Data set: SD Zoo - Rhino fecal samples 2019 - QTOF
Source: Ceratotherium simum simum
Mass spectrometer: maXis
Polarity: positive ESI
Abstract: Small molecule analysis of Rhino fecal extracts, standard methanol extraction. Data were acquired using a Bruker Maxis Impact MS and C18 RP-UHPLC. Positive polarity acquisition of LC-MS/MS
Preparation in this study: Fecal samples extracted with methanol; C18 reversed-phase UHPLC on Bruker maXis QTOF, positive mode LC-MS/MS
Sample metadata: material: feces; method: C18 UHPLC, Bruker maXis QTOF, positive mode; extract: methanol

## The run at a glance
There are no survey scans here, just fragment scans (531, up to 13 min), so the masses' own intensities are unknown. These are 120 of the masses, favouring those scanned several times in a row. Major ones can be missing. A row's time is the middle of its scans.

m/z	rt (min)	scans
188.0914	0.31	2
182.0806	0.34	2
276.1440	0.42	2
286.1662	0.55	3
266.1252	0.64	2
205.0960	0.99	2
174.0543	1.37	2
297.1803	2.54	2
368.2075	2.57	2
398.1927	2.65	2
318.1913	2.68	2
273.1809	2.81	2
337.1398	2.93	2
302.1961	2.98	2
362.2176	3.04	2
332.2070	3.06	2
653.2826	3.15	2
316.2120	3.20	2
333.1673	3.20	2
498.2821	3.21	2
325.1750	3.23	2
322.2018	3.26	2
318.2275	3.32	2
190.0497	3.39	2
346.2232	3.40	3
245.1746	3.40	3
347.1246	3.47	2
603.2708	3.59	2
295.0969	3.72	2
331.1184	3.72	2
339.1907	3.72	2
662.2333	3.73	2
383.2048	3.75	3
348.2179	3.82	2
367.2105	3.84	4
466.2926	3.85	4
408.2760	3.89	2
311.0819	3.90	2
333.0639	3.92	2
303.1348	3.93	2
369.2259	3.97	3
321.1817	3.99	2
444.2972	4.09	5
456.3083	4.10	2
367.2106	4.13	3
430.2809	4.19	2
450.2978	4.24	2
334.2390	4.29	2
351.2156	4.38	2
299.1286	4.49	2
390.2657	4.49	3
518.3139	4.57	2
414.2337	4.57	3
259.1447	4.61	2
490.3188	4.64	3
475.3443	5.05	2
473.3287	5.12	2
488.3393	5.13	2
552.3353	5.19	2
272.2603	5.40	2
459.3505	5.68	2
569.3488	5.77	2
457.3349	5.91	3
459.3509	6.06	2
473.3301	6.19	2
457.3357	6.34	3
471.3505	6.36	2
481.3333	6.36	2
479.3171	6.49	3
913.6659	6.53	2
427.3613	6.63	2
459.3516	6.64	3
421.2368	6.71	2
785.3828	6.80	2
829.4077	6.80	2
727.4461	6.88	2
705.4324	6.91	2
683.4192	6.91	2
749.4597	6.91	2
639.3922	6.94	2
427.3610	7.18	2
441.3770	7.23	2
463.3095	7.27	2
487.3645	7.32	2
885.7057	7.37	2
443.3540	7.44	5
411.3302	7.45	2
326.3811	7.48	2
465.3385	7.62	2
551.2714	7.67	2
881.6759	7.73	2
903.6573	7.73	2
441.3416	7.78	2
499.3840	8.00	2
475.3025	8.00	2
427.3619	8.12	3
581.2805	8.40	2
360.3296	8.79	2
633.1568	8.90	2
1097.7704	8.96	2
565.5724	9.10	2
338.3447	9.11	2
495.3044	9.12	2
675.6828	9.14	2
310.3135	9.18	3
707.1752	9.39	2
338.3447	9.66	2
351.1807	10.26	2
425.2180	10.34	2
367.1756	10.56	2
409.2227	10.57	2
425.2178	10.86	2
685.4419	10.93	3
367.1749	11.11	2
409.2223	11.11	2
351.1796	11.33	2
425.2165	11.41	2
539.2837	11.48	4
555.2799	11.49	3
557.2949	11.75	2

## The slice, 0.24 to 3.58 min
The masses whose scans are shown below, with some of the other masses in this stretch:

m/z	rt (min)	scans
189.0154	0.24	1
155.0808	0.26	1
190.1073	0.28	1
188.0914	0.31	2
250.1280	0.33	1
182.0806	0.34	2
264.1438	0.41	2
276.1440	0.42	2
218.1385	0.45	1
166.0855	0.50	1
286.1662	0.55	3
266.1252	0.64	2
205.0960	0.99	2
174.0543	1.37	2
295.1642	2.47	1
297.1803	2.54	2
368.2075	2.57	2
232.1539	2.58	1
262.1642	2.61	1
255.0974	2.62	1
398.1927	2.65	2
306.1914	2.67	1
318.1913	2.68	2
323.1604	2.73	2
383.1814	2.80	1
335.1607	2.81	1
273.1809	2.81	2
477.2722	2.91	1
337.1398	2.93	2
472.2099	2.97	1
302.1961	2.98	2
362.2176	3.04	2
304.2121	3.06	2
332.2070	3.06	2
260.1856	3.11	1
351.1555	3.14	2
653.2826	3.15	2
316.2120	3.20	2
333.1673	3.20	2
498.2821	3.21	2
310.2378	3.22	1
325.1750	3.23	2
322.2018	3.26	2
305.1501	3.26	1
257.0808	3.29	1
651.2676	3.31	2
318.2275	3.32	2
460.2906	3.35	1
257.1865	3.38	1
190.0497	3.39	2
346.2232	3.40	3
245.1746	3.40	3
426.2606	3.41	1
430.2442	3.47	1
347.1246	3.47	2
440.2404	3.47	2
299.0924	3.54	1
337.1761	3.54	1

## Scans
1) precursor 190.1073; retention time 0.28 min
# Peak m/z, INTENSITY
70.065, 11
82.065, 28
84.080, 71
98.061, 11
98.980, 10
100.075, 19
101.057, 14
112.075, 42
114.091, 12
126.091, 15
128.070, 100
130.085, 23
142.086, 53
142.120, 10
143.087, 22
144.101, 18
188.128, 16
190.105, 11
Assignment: The ion is C8H16NO4+.

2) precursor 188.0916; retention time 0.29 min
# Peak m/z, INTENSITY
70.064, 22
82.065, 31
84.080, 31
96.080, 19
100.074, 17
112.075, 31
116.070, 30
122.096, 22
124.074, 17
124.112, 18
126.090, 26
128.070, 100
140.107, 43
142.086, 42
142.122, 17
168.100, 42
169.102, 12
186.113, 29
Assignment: Ion C8H14NO4+, likely [M+H]+ of C8H13NO4; structure open.

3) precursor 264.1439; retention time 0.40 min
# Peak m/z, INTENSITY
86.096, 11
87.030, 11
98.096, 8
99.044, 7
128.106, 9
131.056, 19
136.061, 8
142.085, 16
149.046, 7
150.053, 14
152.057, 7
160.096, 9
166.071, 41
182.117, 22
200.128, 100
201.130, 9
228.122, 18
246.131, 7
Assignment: Ion C11H22NO6+, likely [M+H]+ of C11H21NO6; structure open. Likely class: Carboxylic acids and derivatives.
Structure candidates for C11H21NO6 [M+H]+, most likely first:
  CC(C)CC(NCC(=O)C(O)C(O)CO)C(=O)O, p=0.12
  CC(C)CC(NCC1(O)OCC(O)C1O)C(=O)O (in silico), p=0.11
  something else, p=0.77

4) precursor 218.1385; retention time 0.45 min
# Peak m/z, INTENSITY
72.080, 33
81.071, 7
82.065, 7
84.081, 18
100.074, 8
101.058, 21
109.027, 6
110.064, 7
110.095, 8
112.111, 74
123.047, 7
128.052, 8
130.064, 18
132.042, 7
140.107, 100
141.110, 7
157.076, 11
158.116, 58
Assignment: The ion is C10H20NO4+.

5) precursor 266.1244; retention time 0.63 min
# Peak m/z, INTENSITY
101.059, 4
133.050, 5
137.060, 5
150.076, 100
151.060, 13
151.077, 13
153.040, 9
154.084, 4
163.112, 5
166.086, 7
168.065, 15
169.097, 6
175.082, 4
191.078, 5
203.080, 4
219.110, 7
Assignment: Ion C11H16N5O3+, likely [M+H]+ of C11H15N5O3; structure open. A better scan would help confirm this.

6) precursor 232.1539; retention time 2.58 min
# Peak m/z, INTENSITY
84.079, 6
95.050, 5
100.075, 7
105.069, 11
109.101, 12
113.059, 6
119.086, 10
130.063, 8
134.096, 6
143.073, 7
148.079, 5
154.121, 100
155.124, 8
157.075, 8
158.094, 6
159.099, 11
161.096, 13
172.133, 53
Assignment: The ion is C11H22NO4+.

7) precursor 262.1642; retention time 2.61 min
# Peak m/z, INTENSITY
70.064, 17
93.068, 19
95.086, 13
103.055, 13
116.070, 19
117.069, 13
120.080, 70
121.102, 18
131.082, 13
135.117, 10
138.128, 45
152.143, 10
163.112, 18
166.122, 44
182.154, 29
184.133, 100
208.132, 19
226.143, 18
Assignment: Ion C12H24NO5+, likely [M+H]+ of C12H23NO5; structure open.

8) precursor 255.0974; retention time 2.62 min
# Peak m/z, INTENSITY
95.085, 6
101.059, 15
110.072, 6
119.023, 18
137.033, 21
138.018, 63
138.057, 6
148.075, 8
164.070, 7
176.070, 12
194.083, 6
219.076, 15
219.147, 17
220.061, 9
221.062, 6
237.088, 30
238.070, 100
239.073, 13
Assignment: The ion is C11H15N2O5+.

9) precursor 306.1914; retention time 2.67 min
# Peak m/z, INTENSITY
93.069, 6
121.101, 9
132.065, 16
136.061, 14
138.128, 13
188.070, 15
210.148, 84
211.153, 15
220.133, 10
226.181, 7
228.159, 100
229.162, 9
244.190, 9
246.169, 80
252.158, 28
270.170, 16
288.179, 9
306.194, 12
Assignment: Ion C14H28NO6+, likely [M+H]+ of C14H27NO6; structure open.

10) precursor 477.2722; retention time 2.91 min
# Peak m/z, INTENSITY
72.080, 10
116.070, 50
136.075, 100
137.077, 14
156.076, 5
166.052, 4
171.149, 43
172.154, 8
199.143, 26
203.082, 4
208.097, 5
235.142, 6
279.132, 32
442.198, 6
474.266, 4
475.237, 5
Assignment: Ion C24H37N4O6+, likely [M+H]+ of C24H36N4O6; structure open.
Structure candidates for C24H36N4O6 [M+H]+, most likely first:
  CC(C)C(N)C(=O)NC(C(=O)NC(Cc1ccc(O)cc1)C(=O)N1CCCC1C(=O)O)C(C)C (in silico), p=0.22
  something else, p=0.78

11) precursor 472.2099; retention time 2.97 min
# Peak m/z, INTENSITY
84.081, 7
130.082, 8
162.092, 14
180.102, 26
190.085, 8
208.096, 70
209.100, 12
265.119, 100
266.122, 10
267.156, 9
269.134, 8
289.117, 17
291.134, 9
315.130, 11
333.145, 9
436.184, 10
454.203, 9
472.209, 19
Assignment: Tentative composition C24H30N3O7+. A better scan would help confirm this.

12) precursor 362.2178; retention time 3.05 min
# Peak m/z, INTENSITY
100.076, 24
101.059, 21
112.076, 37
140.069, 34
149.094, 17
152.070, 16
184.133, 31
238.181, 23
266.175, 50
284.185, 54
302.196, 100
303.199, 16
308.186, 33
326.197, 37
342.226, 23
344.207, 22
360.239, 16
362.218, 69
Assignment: Ion C17H32NO7+, likely [M+H]+ of C17H31NO7; structure open.

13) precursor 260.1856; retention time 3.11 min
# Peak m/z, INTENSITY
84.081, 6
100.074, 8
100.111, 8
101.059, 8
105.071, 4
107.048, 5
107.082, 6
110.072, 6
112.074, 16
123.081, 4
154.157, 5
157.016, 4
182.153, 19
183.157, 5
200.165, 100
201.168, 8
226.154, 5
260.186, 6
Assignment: The ion is C13H26NO4+.

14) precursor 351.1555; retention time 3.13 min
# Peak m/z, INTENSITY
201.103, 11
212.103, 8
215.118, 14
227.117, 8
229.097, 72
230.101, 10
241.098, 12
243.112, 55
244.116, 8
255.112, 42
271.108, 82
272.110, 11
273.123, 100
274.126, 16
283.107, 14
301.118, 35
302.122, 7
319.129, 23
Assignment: Ion C17H23N2O6+, likely [M+H]+ of C17H22N2O6; structure open.

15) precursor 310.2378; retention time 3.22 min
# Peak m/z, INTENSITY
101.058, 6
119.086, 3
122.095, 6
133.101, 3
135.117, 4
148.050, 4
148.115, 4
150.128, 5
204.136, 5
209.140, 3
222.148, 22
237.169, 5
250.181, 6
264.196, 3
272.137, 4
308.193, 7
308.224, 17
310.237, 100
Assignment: Tentative composition C18H32NO3+.

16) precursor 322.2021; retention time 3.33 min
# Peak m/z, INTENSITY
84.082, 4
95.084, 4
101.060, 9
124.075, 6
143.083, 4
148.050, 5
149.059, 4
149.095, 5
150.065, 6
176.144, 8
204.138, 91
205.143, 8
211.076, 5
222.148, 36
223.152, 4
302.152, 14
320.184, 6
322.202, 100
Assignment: The ion is C18H28NO4+.

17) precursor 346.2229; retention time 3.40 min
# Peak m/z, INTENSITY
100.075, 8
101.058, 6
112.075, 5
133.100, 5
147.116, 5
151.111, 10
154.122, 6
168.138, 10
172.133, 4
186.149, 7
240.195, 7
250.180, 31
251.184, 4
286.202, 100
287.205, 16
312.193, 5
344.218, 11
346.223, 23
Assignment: Ion C17H32NO6+, likely [M+H]+ of C17H31NO6; structure open.

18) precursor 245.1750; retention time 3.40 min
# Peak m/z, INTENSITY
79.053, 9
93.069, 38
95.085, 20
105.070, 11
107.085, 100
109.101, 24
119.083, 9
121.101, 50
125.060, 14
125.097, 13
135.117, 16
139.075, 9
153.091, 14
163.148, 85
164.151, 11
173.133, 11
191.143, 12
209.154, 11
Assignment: Ion C13H25O4+, likely [M+H]+ of C13H24O4; structure open.

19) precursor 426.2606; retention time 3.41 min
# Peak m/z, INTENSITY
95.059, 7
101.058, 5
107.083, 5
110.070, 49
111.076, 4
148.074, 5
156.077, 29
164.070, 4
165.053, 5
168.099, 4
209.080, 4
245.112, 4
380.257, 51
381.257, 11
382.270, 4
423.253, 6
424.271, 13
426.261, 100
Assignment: Ion C21H36N3O6+, likely [M+H]+ of C21H35N3O6; structure open. A better scan would help confirm this.

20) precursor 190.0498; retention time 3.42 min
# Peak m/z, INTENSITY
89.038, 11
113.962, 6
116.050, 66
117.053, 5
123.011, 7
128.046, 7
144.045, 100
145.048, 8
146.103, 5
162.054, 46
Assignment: Ion C10H8NO3+, likely [M+H]+ of C10H7NO3; structure open.
Structure candidates for C10H7NO3 [M+H]+, most likely first:
  Kynurenic acid, O=C(O)c1cc(=O)c2ccccc2[nH]1, p=0.46
  8-hydroxy-2-quinolinecarboxylic acid, O=C(O)c1ccc2cccc(O)c2n1, p=0.05
  something else, p=0.49

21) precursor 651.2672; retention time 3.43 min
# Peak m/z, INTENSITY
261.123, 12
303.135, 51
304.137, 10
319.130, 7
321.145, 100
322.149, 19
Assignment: Tentative composition C33H39N4O10+.

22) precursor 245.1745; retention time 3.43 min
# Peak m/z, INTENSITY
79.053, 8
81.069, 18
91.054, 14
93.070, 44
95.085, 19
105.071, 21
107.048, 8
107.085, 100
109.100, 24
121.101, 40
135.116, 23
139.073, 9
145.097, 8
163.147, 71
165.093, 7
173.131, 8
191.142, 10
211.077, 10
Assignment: Ion C13H25O4+, likely [M+H]+ of C13H24O4; structure open.

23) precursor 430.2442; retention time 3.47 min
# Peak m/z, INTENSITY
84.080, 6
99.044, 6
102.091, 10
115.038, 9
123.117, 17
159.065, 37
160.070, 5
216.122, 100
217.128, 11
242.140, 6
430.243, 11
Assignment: [M+H]+ of C21H35NO8, probably COC(=O)CCC(=O)OCCN1C(C)(C)CC(OC(=O)CCC(=O)OC)CC1(C)C. Likely class: Carboxylic acids and derivatives.
Structure candidates for C21H35NO8 [M+H]+, most likely first:
  COC(=O)CCC(=O)OCCN1C(C)(C)CC(OC(=O)CCC(=O)OC)CC1(C)C, p=0.76
  something else, p=0.24

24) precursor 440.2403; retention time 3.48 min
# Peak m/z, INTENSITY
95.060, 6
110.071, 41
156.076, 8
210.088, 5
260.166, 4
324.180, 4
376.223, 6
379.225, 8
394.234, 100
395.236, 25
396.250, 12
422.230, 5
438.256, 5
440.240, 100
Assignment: Ion C21H34N3O7+, likely [M+H]+ of C21H33N3O7; structure open.

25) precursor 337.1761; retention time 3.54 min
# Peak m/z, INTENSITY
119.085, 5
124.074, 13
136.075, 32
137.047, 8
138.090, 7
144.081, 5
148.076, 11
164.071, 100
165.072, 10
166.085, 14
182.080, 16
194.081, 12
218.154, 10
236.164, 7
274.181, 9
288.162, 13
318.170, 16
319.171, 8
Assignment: Tentative composition C20H26NaO3+. Another ion of the same compound would help confirm this. Some main peaks are unassigned, so the spectrum may be mixed.

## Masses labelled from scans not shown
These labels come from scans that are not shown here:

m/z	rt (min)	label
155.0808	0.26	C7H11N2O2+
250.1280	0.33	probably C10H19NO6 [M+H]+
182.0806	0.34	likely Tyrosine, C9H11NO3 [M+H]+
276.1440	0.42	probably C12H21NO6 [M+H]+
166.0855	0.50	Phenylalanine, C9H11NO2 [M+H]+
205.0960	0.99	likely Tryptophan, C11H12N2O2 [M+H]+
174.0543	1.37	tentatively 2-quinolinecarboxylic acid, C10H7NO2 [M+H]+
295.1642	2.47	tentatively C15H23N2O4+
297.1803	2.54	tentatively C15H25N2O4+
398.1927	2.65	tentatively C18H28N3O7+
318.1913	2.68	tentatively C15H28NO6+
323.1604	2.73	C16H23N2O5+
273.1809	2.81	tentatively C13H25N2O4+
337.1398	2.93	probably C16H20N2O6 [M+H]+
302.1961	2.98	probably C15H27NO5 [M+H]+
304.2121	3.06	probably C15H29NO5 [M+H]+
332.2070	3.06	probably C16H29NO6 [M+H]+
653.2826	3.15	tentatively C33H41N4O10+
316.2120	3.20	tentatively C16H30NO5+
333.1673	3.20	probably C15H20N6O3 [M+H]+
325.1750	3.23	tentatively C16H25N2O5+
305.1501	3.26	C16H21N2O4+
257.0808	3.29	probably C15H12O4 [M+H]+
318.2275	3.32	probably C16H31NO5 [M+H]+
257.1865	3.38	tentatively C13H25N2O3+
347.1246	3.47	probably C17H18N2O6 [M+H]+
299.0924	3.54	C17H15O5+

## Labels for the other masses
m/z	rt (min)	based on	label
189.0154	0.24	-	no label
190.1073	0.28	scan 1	C8H16NO4+
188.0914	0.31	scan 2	probably C8H13NO4 [M+H]+
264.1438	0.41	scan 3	probably C11H21NO6 [M+H]+
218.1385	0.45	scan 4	C10H20NO4+
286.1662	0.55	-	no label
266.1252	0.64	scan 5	probably C11H15N5O3 [M+H]+
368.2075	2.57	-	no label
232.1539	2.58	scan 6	C11H22NO4+
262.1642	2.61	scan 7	probably C12H23NO5 [M+H]+
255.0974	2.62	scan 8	C11H15N2O5+
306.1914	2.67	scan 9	probably C14H27NO6 [M+H]+
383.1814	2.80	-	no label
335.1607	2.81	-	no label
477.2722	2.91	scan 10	probably C24H36N4O6 [M+H]+
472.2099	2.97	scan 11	tentatively C24H30N3O7+
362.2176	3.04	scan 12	probably C17H31NO7 [M+H]+
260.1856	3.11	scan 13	C13H26NO4+
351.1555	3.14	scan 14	probably C17H22N2O6 [M+H]+
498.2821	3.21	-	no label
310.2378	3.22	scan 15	tentatively C18H32NO3+
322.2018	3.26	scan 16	C18H28NO4+
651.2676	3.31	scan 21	tentatively C33H39N4O10+
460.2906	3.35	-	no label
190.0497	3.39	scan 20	probably C10H7NO3 [M+H]+
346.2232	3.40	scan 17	probably C17H31NO6 [M+H]+
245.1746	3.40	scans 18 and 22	probably C13H24O4 [M+H]+
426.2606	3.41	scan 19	probably C21H35N3O6 [M+H]+
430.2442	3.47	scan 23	likely COC(=O)CCC(=O)OCCN1C(C)(C)CC(OC(=O)CCC(=O)OC)CC1(C)C, C21H35NO8 [M+H]+, usually a lab contaminant
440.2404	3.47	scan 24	probably C21H33N3O7 [M+H]+
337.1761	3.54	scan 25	tentatively C20H26NaO3+ (the spectrum may be mixed)